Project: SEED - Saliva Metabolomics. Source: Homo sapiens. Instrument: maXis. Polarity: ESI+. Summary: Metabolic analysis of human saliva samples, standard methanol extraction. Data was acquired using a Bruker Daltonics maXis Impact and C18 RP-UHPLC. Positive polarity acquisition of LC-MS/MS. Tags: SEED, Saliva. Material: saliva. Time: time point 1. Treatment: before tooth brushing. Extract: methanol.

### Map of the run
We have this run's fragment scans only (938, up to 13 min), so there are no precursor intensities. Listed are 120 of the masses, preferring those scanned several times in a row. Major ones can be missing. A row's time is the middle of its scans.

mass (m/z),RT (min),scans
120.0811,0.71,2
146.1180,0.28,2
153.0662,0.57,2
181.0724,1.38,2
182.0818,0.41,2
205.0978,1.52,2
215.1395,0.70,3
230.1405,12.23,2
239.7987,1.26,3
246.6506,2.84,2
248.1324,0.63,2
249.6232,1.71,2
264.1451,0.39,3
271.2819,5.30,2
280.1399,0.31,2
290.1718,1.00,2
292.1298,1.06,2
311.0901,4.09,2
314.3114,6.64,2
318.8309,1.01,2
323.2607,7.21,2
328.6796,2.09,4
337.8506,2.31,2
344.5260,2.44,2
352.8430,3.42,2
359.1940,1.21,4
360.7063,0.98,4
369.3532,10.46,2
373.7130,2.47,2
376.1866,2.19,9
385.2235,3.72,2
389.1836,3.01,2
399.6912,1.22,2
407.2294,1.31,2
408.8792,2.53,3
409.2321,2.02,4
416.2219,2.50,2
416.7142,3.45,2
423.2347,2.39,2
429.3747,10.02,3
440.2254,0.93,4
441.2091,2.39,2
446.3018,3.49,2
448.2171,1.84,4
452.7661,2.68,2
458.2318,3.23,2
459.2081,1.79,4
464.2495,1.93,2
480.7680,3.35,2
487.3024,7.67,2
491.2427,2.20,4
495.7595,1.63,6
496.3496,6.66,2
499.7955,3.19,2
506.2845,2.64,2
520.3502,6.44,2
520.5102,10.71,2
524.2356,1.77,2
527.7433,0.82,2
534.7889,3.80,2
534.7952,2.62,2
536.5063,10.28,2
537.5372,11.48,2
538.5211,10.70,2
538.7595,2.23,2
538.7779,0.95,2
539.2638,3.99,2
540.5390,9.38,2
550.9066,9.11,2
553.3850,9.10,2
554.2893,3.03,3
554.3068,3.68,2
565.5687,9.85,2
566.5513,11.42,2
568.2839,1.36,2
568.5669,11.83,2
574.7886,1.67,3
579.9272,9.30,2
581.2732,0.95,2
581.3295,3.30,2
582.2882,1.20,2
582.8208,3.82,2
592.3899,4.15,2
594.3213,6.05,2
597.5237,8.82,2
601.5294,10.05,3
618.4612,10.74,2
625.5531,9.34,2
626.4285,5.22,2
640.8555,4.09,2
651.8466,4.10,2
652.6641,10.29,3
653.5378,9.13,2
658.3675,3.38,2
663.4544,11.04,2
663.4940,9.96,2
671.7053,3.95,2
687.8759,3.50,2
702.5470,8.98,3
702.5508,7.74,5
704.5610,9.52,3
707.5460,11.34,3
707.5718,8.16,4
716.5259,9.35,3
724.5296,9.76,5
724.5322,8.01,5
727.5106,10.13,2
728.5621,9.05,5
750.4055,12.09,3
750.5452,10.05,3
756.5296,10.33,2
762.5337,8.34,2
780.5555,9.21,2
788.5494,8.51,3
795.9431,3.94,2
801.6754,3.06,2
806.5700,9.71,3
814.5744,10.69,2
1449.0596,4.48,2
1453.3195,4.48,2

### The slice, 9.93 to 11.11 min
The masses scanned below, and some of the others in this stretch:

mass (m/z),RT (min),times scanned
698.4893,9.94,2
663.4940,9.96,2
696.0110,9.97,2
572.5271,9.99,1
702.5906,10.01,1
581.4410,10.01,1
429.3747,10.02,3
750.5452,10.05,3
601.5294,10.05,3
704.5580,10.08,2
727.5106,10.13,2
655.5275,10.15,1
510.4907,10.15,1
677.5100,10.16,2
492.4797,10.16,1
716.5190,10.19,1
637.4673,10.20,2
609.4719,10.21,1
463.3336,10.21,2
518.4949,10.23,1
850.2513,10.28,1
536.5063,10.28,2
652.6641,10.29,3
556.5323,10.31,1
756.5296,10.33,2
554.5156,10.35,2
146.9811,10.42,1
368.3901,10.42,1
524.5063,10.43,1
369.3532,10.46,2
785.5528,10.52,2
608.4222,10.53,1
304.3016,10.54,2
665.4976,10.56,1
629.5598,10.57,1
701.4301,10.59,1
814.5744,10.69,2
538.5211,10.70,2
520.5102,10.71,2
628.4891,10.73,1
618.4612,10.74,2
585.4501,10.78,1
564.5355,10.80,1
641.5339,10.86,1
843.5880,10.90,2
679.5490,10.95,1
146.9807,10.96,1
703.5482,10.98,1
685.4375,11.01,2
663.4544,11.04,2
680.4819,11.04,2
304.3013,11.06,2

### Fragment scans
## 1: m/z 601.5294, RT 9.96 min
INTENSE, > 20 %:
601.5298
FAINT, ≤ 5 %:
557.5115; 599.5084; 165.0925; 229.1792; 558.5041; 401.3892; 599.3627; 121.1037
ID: Likely inorganic or metal-containing ion. This scan alone may not settle the call.

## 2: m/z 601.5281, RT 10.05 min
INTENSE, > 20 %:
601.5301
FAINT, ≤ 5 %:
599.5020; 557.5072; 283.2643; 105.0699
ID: Likely inorganic or metal-containing ion. This scan alone may not settle the call.

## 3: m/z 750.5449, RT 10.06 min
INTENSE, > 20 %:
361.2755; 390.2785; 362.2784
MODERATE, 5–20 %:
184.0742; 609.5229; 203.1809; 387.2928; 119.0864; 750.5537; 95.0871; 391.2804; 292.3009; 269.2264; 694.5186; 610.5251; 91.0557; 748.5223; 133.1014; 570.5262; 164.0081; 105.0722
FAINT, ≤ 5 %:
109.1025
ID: Composition C43H77NO7P+; not identified further.
Annotated peaks: 109.1025 = C8H13+; 119.0864 = C9H11+; 133.1014 = C10H13+; 184.0742 = C5H15NO4P+; 203.1809 = C15H23+; 269.2264 = C20H29+; 292.3009 = C20H38N+; 361.2755 = C23H37O3+; 390.2785 = C20H41NO4P+; 570.5262 = C38H68NO2+; 694.5186 = C40H73NO6P+ loss of C3H4O; 750.5537 = C43H77NO7P+ (precursor)

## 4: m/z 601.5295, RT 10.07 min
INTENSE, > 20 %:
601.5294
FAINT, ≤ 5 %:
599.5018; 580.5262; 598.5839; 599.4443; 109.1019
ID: Likely inorganic or metal-containing ion. This scan alone may not settle the call.

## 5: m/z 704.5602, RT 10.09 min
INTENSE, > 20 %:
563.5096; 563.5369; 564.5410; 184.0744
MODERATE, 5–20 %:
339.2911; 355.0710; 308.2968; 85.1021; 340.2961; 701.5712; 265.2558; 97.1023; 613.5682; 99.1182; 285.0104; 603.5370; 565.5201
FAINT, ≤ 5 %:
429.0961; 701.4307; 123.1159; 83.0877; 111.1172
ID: Tentative composition C39H79NO7P+.

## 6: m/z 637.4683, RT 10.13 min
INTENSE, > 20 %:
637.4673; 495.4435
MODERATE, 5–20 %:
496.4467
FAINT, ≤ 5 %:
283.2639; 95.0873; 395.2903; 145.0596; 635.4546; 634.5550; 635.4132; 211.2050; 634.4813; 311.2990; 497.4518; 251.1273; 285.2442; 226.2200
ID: Tentative composition C33H67NO8P+. What was isolated is the M+1 isotope of that ion.

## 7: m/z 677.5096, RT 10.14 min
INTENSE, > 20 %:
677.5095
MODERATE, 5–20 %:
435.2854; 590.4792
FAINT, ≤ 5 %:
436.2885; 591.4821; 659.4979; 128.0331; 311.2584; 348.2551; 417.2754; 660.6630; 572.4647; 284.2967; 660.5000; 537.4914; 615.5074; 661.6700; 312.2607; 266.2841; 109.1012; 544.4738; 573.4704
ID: C37H70N2NaO7+; most likely C37H70N2O7 as [M+Na]+. No structure assigned.
Structure candidates for C37H70N2O7 [M+Na]+, most likely first: 48% CC(C)CCCCCCCCCCCC(=O)OC(CCCCCCCCCCCC(C)C)CC(=O)NCC(=O)NC(CO)C(=O)O; 7% NAGlySer 15:0/17:0, CCCCCCCCCCCCCCC(=O)OC(CCCCCCCC)CCCCCCCC(=O)NCC(=O)NC(CO)C(=O)O; 5% CCCC(C)CCCCCCCCCC(CC(=O)NCC(=O)NC(CO)C(=O)O)OC(=O)CCCCCCCCCCCC(C)C; 40% none of these
Annotated peaks: 109.1012 = C8H13+; 128.0331 = C3H7NNaO3+; 266.2841 = C18H36N+; 284.2967 = C18H38NO+; 311.2584 = C19H35O3+; 348.2551 = C21H34NO3+; 417.2754 = C22H38N2NaO4+; 435.2854 = C22H40N2NaO5+; 537.4914 = C34H65O4+; 572.4647 = C34H63NNaO4+; 615.5074 = C36H68N2NaO4+ loss of CH2O3; 659.4979 = C37H68N2NaO6+ loss of H2O; 677.5095 = C37H70N2NaO7+ (precursor)

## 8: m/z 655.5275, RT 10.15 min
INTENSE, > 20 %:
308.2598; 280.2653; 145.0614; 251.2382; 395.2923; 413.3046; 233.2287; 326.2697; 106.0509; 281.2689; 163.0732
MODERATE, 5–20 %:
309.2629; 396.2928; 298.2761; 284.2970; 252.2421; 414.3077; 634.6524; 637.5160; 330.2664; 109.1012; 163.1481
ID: Elutes with scan 7, and the two masses fit one molecule, C37H70N2O7, as [M+Na]+ there and [M+H]+ here. So this ion is probably C37H71N2O7+.
Annotated peaks: 106.0509 = C3H8NO3+; 109.1012 = C8H13+; 145.0614 = C5H9N2O3+; 163.1481 = C12H19+; 251.2382 = C17H31O+; 280.2653 = C18H34NO+; 284.2970 = C18H38NO+; 298.2761 = C18H36NO2+; 308.2598 = C19H34NO2+; 326.2697 = C19H36NO3+; 330.2664 = C18H36NO4+; 395.2923 = C22H39N2O4+; 637.5160 = C37H69N2O6+ loss of H2O

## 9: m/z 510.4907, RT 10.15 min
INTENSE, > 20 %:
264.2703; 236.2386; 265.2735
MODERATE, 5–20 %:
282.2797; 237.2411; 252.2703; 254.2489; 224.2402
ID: Fragments are those of a ceramide. Mass fits Cer 32:1;O2, C32H63NO3, as [M+H]+. Only the total of carbons and double bonds is known.
Annotated peaks: 236.2386 = C16H30N+; 252.2703 = C17H34N+; 254.2489 = C16H32NO+; 264.2703 = C18H34N+; 282.2797 = C18H36NO+

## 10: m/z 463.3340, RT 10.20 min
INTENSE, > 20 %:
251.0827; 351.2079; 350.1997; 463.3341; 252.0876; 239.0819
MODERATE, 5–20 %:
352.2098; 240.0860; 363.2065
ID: Tentatively 1,4-bis(octylamino)anthracene-9,10-dione, CCCCCCCCNc1ccc(NCCCCCCCC)c2c1C(=O)c1ccccc1C2=O or a related isomer (C30H42N2O2, [M+H]+).
Structure candidates for C30H42N2O2 [M+H]+, most likely first: 26% 1,4-bis(octylamino)anthracene-9,10-dione, CCCCCCCCNc1ccc(NCCCCCCCC)c2c1C(=O)c1ccccc1C2=O; 26% 1,4-bis(2-ethylhexylamino)anthracene-9,10-dione, CCCCC(CC)CNc1ccc(NCC(CC)CCCC)c2c1C(=O)c1ccccc1C2=O; 48% none of these
Annotated peaks: 239.0819 = C14H11N2O2+; 251.0827 = C15H11N2O2+; 350.1997 = C22H26N2O2+•; 351.2079 = C22H27N2O2+; 363.2065 = C23H27N2O2+; 463.3341 = C30H43N2O2+ (precursor)

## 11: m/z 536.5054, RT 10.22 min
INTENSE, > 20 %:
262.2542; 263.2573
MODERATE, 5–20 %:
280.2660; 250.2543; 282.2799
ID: A weak lead: Cer 34:2;O2, C34H65NO3, [M+H]+.
Annotated peaks: 250.2543 = C17H32N+; 262.2542 = C18H32N+; 282.2799 = C18H36NO+

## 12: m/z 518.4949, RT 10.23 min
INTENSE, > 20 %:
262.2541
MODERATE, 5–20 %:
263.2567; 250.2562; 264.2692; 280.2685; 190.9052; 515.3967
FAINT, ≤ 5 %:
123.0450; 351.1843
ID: A weak lead: Cer 34:2;O2, C34H65NO3, [M+H-H2O]+. This scan alone may not settle the call.
Annotated peaks: 123.0450 = C7H7O2+; 262.2541 = C18H32N+; 264.2692 = C18H34N+

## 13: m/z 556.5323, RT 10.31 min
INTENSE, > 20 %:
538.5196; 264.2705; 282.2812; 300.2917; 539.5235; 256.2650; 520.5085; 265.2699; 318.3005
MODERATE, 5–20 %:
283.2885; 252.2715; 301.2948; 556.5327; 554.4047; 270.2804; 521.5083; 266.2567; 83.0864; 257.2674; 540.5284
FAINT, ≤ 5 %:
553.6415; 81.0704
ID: A weak lead: Cer 34:0;O3, C34H69NO4, [M+H]+.
Annotated peaks: 81.0704 = C6H9+; 83.0864 = C6H11+; 256.2650 = C16H34NO+; 264.2705 = C18H34N+; 270.2804 = C17H36NO+; 282.2812 = C18H36NO+; 300.2917 = C18H38NO2+; 318.3005 = C18H40NO3+; 520.5085 = C34H66NO2+ loss of 2 H2O; 538.5196 = C34H68NO3+ loss of H2O; 556.5327 = C34H70NO4+ (precursor)

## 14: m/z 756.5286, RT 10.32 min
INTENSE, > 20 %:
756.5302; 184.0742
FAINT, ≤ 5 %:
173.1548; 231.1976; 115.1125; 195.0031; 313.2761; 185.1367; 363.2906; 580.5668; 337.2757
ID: Low-mass fragments fit 173.1548 C10H21O2+, 115.1125 C7H15O+.

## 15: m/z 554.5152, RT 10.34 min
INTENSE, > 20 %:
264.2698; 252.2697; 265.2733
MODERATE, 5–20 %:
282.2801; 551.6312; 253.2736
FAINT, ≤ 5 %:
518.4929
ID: C34H68NO4+; most likely C34H67NO4 as [M+H]+. No structure assigned. Likely class: Sphingolipids.
Annotated peaks: 252.2697 = C17H34N+; 264.2698 = C18H34N+; 282.2801 = C18H36NO+; 518.4929 = C34H64NO2+ loss of 2 H2O

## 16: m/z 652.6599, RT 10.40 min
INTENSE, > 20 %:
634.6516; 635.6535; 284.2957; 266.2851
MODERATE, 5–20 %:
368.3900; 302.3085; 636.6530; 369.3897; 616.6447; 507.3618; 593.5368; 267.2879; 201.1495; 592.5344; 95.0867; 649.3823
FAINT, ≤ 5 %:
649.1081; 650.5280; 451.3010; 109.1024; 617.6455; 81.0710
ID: Cer 42:0;O2, C42H85NO3, [M+H]+ (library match). Only the total of carbons and double bonds is known.
Annotated peaks: 95.0867 = C7H11+; 109.1024 = C8H13+; 266.2851 = C18H36N+; 284.2957 = C18H38NO+; 368.3900 = C24H50NO+; 634.6516 = C42H84NO2+ loss of H2O

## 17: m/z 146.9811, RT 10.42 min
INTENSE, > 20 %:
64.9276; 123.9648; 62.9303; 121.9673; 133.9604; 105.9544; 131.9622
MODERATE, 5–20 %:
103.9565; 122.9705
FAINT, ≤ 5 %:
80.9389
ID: Likely inorganic or metal-containing ion.

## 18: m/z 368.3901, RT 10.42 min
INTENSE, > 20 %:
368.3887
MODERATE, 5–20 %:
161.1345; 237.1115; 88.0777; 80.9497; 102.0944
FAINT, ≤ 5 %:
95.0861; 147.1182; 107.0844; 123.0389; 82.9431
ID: Tentative composition C24H50NO+. This scan alone may not settle the call.

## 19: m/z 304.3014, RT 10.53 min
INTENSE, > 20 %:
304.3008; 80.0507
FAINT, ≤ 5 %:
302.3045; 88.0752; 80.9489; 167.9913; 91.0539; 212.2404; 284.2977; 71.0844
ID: Composition C21H38N+; not identified further. This scan alone may not settle the call.
Structure candidates for C21H38N [M]+, most likely first: 31% Cetylpyridinium, CCCCCCCCCCCCCCCC[n+]1ccccc1; 5% 1-(3-methylpentadecyl)pyridin-1-ium, CCCCCCCCCCCCC(C)CC[n+]1ccccc1; 4% 1-[(4S)-4-methylpentadecyl]pyridin-1-ium, CCCCCCCCCCCC(C)CCC[n+]1ccccc1; 60% none of these
Annotated peaks: 80.0507 = C5H6N+; 91.0539 = C7H7+; 304.3008 = C21H38N+ (precursor)

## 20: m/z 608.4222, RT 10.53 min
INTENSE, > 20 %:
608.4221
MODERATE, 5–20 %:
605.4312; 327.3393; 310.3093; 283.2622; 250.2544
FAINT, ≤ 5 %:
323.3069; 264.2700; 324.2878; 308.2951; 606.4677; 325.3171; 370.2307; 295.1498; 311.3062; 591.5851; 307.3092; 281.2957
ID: Tentative composition C36H60NNaO3P+. This ion alone may not settle the call.

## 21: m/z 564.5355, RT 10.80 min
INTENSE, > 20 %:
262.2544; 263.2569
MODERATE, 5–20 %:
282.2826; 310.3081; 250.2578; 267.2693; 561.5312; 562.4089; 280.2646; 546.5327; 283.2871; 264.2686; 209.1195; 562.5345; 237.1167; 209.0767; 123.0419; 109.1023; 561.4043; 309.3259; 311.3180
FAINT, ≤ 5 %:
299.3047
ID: C36H70NO3+; most likely C36H69NO3 as [M+H]+. No structure assigned. This scan alone may not settle the call.
Annotated peaks: 109.1023 = C8H13+; 262.2544 = C18H32N+; 264.2686 = C18H34N+; 267.2693 = C18H35O+; 280.2646 = C18H34NO+

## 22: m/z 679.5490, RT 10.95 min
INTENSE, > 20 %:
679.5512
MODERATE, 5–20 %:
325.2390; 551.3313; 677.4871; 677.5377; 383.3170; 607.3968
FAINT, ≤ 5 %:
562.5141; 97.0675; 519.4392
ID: Tentative composition C41H75O7+. This ion alone may not settle the call.

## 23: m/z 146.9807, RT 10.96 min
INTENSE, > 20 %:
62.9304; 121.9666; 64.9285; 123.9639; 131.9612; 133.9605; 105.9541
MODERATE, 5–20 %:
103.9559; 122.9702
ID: Likely inorganic or metal-containing ion.

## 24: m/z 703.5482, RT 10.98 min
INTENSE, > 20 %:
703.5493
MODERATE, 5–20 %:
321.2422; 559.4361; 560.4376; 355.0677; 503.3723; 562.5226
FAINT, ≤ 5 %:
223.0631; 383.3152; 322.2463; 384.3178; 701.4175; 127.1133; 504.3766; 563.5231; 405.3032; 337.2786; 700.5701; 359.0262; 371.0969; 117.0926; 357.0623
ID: No confident match or formula.

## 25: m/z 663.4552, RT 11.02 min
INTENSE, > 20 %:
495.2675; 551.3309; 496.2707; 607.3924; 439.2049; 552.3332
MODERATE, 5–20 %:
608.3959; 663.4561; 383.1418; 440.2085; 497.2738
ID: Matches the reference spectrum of Tris(2,4-di-tert-butylphenyl)phosphate. Formula C42H63O4P, ion [M+H]+, structure CC(C)(C)c1ccc(OP(=O)(Oc2ccc(C(C)(C)C)cc2C(C)(C)C)Oc2ccc(C(C)(C)C)cc2C(C)(C)C)c(C(C)(C)C)c1.
Annotated peaks: 383.1418 = C22H24O4P+; 439.2049 = C26H32O4P+; 495.2675 = C30H40O4P+; 551.3309 = C34H48O4P+; 607.3924 = C38H56O4P+ loss of C4H8; 663.4561 = C42H64O4P+ (precursor)

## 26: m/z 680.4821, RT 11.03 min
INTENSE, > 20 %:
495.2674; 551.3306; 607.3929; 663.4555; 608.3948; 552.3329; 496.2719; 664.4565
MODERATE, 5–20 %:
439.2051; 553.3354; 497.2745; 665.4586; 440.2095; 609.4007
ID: Elutes with scan 25, and together they fit one molecule, C42H63O4P, as [M+H]+ there and [M+NH4]+ here. [M+NH4]+ of C42H63O4P, probably Tris(2,4-di-tert-butylphenyl)phosphate, CC(C)(C)c1ccc(OP(=O)(Oc2ccc(C(C)(C)C)cc2C(C)(C)C)Oc2ccc(C(C)(C)C)cc2C(C)(C)C)c(C(C)(C)C)c1.
Structure candidates for C42H63O4P [M+NH4]+, most likely first: 80% Tris(2,4-di-tert-butylphenyl)phosphate, CC(C)(C)c1ccc(OP(=O)(Oc2ccc(C(C)(C)C)cc2C(C)(C)C)Oc2ccc(C(C)(C)C)cc2C(C)(C)C)c(C(C)(C)C)c1; 20% none of these
Annotated peaks: 439.2051 = C26H32O4P+; 495.2674 = C30H40O4P+; 551.3306 = C34H48O4P+; 607.3929 = C38H56O4P+ loss of C4H11N; 663.4555 = C42H64O4P+ loss of NH3

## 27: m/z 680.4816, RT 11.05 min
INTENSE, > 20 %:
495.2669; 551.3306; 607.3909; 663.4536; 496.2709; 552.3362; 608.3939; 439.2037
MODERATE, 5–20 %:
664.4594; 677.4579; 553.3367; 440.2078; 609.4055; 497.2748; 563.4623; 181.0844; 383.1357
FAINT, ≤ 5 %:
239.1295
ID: Elutes with scan 25, and the two masses fit one molecule, C42H63O4P, as [M+H]+ there and [M+NH4]+ here. [M+NH4]+ of C42H63O4P, probably Tris(2,4-di-tert-butylphenyl)phosphate, CC(C)(C)c1ccc(OP(=O)(Oc2ccc(C(C)(C)C)cc2C(C)(C)C)Oc2ccc(C(C)(C)C)cc2C(C)(C)C)c(C(C)(C)C)c1.
Structure candidates for C42H63O4P [M+NH4]+, most likely first: 80% Tris(2,4-di-tert-butylphenyl)phosphate, CC(C)(C)c1ccc(OP(=O)(Oc2ccc(C(C)(C)C)cc2C(C)(C)C)Oc2ccc(C(C)(C)C)cc2C(C)(C)C)c(C(C)(C)C)c1; 20% none of these
Annotated peaks: 439.2037 = C26H32O4P+; 495.2669 = C30H40O4P+; 551.3306 = C34H48O4P+; 607.3909 = C38H56O4P+ loss of C4H11N; 663.4536 = C42H64O4P+ loss of NH3

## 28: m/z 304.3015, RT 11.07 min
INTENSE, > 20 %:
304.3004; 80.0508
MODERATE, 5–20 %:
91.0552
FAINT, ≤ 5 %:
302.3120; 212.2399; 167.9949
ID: Tentative composition C21H38N+.

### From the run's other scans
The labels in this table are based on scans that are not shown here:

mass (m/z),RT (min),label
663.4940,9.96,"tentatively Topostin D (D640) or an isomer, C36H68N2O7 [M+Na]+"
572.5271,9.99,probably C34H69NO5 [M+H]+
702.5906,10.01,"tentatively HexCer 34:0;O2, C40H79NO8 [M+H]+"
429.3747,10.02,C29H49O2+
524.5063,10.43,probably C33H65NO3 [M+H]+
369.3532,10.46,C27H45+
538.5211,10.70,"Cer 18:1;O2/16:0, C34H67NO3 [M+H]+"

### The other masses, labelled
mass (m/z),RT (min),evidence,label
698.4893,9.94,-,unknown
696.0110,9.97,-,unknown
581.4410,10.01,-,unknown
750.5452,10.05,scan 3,C43H77NO7P+
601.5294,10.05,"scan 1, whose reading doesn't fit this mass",unknown
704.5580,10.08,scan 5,tentatively C39H79NO7P+
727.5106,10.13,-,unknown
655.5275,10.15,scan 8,probably C37H70N2O7 [M+H]+
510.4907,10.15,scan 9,"Cer 32:1;O2, C32H63NO3 [M+H]+"
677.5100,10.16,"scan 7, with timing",probably [M+Na]+ of the molecule that gives 655.5275 (C37H70N2O7)
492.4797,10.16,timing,probably [M+H-H2O]+ of the molecule that gives 510.4907 (Cer 32:1;O2)
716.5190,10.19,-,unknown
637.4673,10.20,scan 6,perhaps an isotope peak of C33H67NO8P+
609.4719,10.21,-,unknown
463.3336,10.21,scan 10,"tentatively 1,4-bis(octylamino)anthracene-9,10-dione or an isomer, C30H42N2O2 [M+H]+, usually a lab contaminant"
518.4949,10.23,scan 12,"tentatively Cer 34:2;O2, C34H65NO3 [M+H-H2O]+"
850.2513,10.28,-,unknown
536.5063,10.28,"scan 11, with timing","tentatively Cer 34:2;O2, C34H65NO3 [M+H]+, though it may just be [M+H-H2O]+ of the molecule that gives 554.5156 (C34H67NO4)"
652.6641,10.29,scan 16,"putatively Cer 42:0;O2, C42H85NO3 [M+H]+"
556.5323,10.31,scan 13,"tentatively Cer 34:0;O3, C34H69NO4 [M+H]+"
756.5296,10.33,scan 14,unknown
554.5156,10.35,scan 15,probably C34H67NO4 [M+H]+
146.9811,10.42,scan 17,probably an inorganic or metal-containing ion
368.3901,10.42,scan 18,tentatively C24H50NO+
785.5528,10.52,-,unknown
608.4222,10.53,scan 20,tentatively C36H60NNaO3P+
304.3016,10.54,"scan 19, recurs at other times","probably C21H38N+ (perhaps background, or a peak's tail)"
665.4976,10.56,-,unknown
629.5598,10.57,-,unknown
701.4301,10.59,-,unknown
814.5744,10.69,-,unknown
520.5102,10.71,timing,probably [M+H-H2O]+ of the molecule that gives 538.5211 (Cer 18:1;O2/16:0)
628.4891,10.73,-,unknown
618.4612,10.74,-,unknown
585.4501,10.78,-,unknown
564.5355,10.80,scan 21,probably C36H69NO3 [M+H]+
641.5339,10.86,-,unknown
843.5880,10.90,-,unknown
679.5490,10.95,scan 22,tentatively C41H75O7+
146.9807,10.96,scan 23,probably an inorganic or metal-containing ion
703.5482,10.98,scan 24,unknown
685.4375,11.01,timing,"probably [M+Na]+ of the molecule that gives 663.4544 (putatively Tris(2,4-di-tert-butylphenyl)phosphate), usually a lab contaminant"
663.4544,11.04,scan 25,"putatively Tris(2,4-di-tert-butylphenyl)phosphate, C42H63O4P [M+H]+, usually a lab contaminant"
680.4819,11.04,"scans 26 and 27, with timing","probably [M+NH4]+ of the molecule that gives 663.4544 (putatively Tris(2,4-di-tert-butylphenyl)phosphate), usually a lab contaminant"
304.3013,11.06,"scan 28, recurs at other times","tentatively C21H38N+ (perhaps background, or a peak's tail)"

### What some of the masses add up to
- At 10.15 min, 2 masses probably come from one molecule, C37H70N2O7: 655.5275 [M+H]+ and 677.5100 [M+Na]+.
- At 10.15 min, 2 masses probably come from one molecule, Cer 32:1;O2 (C32H63NO3): 510.4907 [M+H]+ and 492.4797 [M+H-H2O]+.
- At 10.70 min, 2 masses probably come from one molecule, Cer 18:1;O2/16:0 (C34H67NO3): 538.5211 [M+H]+ and 520.5102 [M+H-H2O]+.
- At 11.04 min, 3 masses probably come from one molecule, putatively Tris(2,4-di-tert-butylphenyl)phosphate (C42H63O4P), usually a lab contaminant: 663.4544 [M+H]+, 685.4375 [M+Na]+ and 680.4819 [M+NH4]+.